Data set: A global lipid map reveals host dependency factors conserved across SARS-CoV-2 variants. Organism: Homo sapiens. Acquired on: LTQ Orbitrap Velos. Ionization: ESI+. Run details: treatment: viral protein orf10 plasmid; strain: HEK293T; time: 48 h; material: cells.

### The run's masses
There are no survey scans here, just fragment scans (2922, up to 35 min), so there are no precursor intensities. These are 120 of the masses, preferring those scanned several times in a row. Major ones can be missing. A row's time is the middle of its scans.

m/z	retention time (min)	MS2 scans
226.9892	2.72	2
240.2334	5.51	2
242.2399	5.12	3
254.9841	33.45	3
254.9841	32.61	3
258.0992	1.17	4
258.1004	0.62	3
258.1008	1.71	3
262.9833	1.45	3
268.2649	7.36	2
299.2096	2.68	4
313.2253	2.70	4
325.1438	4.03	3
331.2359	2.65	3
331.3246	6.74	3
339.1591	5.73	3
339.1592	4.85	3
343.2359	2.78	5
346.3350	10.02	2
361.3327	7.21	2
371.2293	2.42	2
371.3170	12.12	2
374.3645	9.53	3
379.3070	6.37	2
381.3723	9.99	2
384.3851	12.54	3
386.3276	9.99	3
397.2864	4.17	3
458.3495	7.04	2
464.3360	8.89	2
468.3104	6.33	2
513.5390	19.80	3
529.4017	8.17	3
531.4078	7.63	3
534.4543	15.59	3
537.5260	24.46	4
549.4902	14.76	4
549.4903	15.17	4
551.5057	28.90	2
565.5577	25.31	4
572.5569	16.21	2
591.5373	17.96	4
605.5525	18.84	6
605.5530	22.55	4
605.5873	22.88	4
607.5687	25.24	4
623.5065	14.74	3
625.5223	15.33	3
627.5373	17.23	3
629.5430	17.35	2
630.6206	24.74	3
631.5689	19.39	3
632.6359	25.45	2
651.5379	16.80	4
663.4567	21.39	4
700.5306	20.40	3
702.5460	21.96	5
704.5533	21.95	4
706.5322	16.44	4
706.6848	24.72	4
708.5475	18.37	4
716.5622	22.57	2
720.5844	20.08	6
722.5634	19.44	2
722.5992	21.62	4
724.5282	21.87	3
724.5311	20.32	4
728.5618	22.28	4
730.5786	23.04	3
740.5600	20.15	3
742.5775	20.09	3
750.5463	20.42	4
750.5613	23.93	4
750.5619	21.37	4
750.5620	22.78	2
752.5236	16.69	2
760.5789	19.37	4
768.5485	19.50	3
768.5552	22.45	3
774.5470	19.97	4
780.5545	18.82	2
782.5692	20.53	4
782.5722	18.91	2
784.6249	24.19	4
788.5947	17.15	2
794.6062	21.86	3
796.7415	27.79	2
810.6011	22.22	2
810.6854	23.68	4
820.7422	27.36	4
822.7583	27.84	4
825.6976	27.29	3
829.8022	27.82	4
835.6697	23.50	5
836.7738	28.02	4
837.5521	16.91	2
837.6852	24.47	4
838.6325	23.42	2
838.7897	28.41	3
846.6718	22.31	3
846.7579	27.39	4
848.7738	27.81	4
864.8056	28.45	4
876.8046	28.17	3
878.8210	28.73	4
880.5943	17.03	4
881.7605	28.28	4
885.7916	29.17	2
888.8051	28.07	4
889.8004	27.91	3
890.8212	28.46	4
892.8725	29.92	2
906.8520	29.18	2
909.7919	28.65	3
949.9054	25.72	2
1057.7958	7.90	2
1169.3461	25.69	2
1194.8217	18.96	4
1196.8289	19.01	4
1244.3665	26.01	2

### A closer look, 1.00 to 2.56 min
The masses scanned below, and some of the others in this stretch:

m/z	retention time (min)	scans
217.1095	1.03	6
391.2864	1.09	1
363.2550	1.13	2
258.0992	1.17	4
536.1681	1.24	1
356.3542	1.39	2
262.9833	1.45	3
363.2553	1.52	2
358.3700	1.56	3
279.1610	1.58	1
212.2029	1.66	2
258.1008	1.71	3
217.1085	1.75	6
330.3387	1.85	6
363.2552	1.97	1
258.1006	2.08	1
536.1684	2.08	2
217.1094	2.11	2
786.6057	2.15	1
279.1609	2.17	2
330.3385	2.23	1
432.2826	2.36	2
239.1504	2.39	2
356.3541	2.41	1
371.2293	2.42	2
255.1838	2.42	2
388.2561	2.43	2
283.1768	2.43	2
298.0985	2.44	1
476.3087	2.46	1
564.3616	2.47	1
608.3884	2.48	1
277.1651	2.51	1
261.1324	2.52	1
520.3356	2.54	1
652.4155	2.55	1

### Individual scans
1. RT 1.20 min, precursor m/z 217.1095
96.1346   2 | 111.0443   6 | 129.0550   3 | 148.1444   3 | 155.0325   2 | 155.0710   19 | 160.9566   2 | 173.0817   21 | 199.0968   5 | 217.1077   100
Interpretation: Small ions: 173.0817 C8H13O4+, 155.0710 C8H11O3+.

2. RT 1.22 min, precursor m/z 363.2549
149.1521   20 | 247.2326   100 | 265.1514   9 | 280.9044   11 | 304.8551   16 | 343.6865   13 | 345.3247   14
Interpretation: Tentative composition C22H35O4+. This scan alone may not settle the call. Some main peaks are unassigned, so the spectrum may be mixed.

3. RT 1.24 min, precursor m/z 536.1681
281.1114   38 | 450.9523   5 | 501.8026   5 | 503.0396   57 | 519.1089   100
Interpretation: Likely siloxane background ion. This scan alone may not settle the call. Estimated probability 0.93.

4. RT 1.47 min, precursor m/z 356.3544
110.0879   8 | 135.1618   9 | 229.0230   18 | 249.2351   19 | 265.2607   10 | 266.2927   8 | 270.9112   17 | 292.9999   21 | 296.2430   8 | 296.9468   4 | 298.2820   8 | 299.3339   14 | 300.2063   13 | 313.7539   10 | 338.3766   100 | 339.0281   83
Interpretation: Tentative composition C22H46NO2+. This scan alone may not settle the call. Some main peaks are unassigned, so the spectrum may be mixed.

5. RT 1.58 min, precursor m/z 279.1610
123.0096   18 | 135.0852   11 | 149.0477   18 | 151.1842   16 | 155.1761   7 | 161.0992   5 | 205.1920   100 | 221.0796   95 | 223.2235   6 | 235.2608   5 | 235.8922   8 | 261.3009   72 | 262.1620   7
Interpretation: Tentative composition C16H23O4+. This scan alone may not settle the call. Some main peaks are unassigned, so the spectrum may be mixed.

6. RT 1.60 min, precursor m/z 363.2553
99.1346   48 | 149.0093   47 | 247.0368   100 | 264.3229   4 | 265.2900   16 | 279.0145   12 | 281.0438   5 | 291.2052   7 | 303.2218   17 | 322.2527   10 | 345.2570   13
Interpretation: Tentative composition C22H35O4+. This scan alone may not settle the call. Some main peaks are unassigned, so the spectrum may be mixed.

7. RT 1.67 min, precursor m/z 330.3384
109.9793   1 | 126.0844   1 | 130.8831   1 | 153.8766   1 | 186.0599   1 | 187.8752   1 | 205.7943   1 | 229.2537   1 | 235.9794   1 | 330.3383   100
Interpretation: Tentative composition C20H44NO2+.

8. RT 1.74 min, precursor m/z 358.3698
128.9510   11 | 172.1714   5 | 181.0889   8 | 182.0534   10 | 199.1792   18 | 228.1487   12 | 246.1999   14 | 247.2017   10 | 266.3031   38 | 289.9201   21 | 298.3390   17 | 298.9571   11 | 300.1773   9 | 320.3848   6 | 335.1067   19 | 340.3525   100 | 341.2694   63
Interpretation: Tentative composition C22H48NO2+. This scan alone may not settle the call. Some main peaks are unassigned, so the spectrum may be mixed.

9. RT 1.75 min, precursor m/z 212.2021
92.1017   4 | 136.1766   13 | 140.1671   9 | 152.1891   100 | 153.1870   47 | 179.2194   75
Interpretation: Tentative composition C13H26NO+. This scan alone may not settle the call. Some main peaks are unassigned, so the spectrum may be mixed.

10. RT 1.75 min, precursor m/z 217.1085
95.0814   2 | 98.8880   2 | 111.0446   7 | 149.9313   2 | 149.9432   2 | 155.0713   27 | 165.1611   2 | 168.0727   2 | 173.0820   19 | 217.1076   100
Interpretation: Candidate ion formulas, none certain: C10H17O5+ 0.40. Small ions: 173.0820 C8H13O4+, 155.0713 C8H11O3+, 111.0446 C6H7O2+.

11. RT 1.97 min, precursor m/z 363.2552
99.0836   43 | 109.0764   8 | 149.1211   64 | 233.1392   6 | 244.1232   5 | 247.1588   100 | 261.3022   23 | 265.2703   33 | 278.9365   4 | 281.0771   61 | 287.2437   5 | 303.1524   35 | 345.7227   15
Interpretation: Tentative composition C22H35O4+. This scan alone may not settle the call. Some main peaks are unassigned, so the spectrum may be mixed.

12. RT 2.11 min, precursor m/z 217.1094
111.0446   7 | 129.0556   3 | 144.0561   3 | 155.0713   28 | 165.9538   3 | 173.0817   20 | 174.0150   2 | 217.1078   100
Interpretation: Small ions: 173.0817 C8H13O4+, 155.0713 C8H11O3+, 144.0561 C8H6N3+, 129.0556 C6H9O3+, 111.0446 C6H7O2+.

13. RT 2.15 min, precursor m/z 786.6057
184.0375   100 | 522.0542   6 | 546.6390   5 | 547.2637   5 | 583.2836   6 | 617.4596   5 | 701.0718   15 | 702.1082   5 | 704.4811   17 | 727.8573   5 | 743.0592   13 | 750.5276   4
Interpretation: Tentative composition C44H85NO8P+. This scan alone may not settle the call. Estimated probability 0.73.
Peak formulas, by exact mass: 184.0375 C4H11NO5P+

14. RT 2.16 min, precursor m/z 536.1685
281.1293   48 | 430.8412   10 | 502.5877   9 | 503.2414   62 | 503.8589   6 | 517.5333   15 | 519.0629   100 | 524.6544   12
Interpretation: Likely siloxane background ion. This scan alone may not settle the call. Estimated probability 0.91.

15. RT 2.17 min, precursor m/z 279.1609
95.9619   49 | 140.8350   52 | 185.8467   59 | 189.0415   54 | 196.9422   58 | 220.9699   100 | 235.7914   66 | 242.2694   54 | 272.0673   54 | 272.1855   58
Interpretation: Tentative composition C16H23O4+. This scan alone may not settle the call.

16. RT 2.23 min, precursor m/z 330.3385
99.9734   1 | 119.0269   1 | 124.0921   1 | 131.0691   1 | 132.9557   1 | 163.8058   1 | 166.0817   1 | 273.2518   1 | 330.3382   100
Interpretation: Tentative composition C20H44NO2+. This scan alone may not settle the call.

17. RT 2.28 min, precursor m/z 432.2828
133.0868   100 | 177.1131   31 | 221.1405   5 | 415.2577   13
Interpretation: [M+NH4]+ of C18H38O10: Nonaethylene glycol, OCCOCCOCCOCCOCCOCCOCCOCCOCCO. Estimated probability 0.90. Likely class: Organooxygen compounds.
Peak formulas, by exact mass: 133.0868 C6H13O3+ (*CCOCCOCCO) | 177.1131 C8H17O4+ (*CCOCCOCCOCCO)
Possible structures for C18H38O10 [M+NH4]+ (probability): Nonaethylene glycol, OCCOCCOCCOCCOCCOCCOCCOCCOCCO (0.90) | not listed (0.10)

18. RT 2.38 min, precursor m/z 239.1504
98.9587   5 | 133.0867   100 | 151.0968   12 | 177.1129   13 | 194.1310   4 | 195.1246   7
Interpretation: [M+H]+ of C10H22O6: pentaethylene glycol, OCCOCCOCCOCCOCCO. Estimated probability 0.93. Likely class: Organooxygen compounds.
Peak formulas, by exact mass: 133.0867 C6H13O3+ (*CCOCCOCCO) | 151.0968 C6H15O4+ (*OCCOCCOCCO) | 177.1129 C8H17O4+ (*CCOCCOCCOCCO)
Possible structures for C10H22O6 [M+H]+ (probability): pentaethylene glycol, OCCOCCOCCOCCOCCO (0.93) | not listed (0.07)

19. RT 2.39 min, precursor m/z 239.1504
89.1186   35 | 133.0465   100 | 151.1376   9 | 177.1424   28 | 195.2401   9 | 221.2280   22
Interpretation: Composition C10H23O6+; not identified further. This scan alone may not settle the call. Some main peaks are unassigned, so the spectrum may be mixed.

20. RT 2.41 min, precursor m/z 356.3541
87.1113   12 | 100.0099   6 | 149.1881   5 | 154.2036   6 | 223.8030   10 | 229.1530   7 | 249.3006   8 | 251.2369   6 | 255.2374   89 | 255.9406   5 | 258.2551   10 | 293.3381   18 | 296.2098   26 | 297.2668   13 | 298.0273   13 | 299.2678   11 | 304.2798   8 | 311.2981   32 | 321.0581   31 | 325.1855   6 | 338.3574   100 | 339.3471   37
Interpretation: Tentative composition C22H46NO2+. Some main peaks are unassigned, so the spectrum may be mixed.

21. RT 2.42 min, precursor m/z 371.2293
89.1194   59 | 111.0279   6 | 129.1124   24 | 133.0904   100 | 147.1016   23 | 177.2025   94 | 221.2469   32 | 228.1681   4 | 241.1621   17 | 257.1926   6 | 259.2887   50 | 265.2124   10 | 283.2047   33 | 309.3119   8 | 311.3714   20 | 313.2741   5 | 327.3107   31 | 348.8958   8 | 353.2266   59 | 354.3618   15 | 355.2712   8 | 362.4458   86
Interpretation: Composition C16H35O9+; not identified further. This scan alone may not settle the call. Some main peaks are unassigned, so the spectrum may be mixed.

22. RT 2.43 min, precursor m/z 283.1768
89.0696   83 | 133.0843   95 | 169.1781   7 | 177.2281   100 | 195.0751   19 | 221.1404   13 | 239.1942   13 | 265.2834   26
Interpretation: Composition C12H27O7+; not identified further. This scan alone may not settle the call. Some main peaks are unassigned, so the spectrum may be mixed.

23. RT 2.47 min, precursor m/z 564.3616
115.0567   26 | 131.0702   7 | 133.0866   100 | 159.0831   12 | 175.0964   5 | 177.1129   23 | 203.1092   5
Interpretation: Likely dodecaethylene glycol, OCCOCCOCCOCCOCCOCCOCCOCCOCCOCCOCCOCCO (C24H50O13, [M+NH4]+). Estimated probability 0.73. Likely class: Organooxygen compounds.
Peak formulas, by exact mass: 131.0702 C6H11O3+ | 133.0866 C6H13O3+ (*CCOCCOCCO) | 175.0964 C8H15O4+ | 177.1129 C8H17O4+ (*CCOCCOCCOCCO)
Possible structures for C24H50O13 [M+NH4]+ (probability): dodecaethylene glycol, OCCOCCOCCOCCOCCOCCOCCOCCOCCOCCOCCOCCO (0.73) | not listed (0.27)

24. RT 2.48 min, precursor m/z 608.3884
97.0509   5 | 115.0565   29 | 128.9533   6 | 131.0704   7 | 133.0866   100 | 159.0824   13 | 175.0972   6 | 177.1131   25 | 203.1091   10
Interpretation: Likely HO-PEG13-OH, OCCOCCOCCOCCOCCOCCOCCOCCOCCOCCOCCOCCOCCO (C26H54O14, [M+NH4]+). Estimated probability 0.73. Likely class: Organooxygen compounds. This scan alone may not settle the call.
Peak formulas, by exact mass: 131.0704 C6H11O3+ | 133.0866 C6H13O3+ (*CCOCCOCCO) | 175.0972 C8H15O4+ | 177.1131 C8H17O4+ (*CCOCCOCCOCCO)
Possible structures for C26H54O14 [M+NH4]+ (probability): HO-PEG13-OH, OCCOCCOCCOCCOCCOCCOCCOCCOCCOCCOCCOCCOCCO (0.73) | not listed (0.27)

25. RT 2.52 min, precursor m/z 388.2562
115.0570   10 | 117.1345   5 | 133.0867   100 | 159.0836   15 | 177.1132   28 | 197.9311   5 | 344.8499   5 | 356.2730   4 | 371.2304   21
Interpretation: Likely Octaethylene glycol, OCCOCCOCCOCCOCCOCCOCCOCCO (C16H34O9, [M+NH4]+). Estimated probability 0.88. Likely class: Organooxygen compounds.
Peak formulas, by exact mass: 133.0867 C6H13O3+ (*CCOCCOCCO) | 177.1132 C8H17O4+ (*CCOCCOCCOCCO) | 371.2304 C16H35O9+ (loss of NH3)
Possible structures for C16H34O9 [M+NH4]+ (probability): Octaethylene glycol, OCCOCCOCCOCCOCCOCCOCCOCCO (0.88) | not listed (0.12)

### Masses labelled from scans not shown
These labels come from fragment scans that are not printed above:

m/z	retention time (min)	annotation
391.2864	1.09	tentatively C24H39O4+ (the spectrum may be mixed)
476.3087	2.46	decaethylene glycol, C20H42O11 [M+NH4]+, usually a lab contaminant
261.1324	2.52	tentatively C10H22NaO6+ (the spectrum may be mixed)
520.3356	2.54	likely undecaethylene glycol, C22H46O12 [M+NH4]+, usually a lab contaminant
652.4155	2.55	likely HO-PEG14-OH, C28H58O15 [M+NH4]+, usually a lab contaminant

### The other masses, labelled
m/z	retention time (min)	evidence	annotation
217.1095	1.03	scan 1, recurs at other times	not assigned (perhaps background, or a peak's tail)
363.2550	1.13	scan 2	tentatively C22H35O4+ (the spectrum may be mixed)
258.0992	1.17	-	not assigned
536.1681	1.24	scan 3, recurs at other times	probably a siloxane background ion (perhaps background, or a peak's tail)
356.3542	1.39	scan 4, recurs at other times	tentatively C22H46NO2+ (the spectrum may be mixed) (perhaps background, or a peak's tail)
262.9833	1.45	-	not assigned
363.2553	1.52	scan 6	tentatively C22H35O4+ (the spectrum may be mixed)
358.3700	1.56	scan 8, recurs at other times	tentatively C22H48NO2+ (the spectrum may be mixed) (perhaps background, or a peak's tail)
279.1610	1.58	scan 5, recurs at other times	tentatively C16H23O4+ (the spectrum may be mixed) (perhaps background, or a peak's tail)
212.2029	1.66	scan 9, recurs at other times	tentatively C13H26NO+ (the spectrum may be mixed) (perhaps background, or a peak's tail)
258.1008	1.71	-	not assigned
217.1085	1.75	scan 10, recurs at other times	not assigned (perhaps background, or a peak's tail)
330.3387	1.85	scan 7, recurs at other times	tentatively C20H44NO2+ (perhaps background, or a peak's tail)
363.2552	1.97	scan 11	tentatively C22H35O4+ (the spectrum may be mixed)
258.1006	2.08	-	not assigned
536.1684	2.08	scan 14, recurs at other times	probably a siloxane background ion (perhaps background, or a peak's tail)
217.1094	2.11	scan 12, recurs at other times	not assigned (perhaps background, or a peak's tail)
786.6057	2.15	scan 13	tentatively C44H85NO8P+
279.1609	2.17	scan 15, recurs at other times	tentatively C16H23O4+ (perhaps background, or a peak's tail)
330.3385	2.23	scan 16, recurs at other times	tentatively C20H44NO2+ (perhaps background, or a peak's tail)
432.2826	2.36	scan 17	Nonaethylene glycol, C18H38O10 [M+NH4]+, usually a lab contaminant
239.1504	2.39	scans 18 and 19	pentaethylene glycol, C10H22O6 [M+H]+, usually a lab contaminant
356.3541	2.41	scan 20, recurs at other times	tentatively C22H46NO2+ (the spectrum may be mixed) (perhaps background, or a peak's tail)
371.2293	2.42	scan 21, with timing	probably [M+H]+ of the molecule that gives 388.2561 (likely Octaethylene glycol), usually a lab contaminant
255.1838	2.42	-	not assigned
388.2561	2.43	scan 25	likely Octaethylene glycol, C16H34O9 [M+NH4]+, usually a lab contaminant
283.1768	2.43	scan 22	probably C12H27O7+ (the spectrum may be mixed)
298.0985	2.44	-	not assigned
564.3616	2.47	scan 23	likely dodecaethylene glycol, C24H50O13 [M+NH4]+, usually a lab contaminant
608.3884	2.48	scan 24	likely HO-PEG13-OH, C26H54O14 [M+NH4]+, usually a lab contaminant
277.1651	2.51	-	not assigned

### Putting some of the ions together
- At 2.43 min, 2 masses probably come from one molecule, likely Octaethylene glycol (C16H34O9), usually a lab contaminant: 388.2561 [M+NH4]+ and 371.2293 [M+H]+.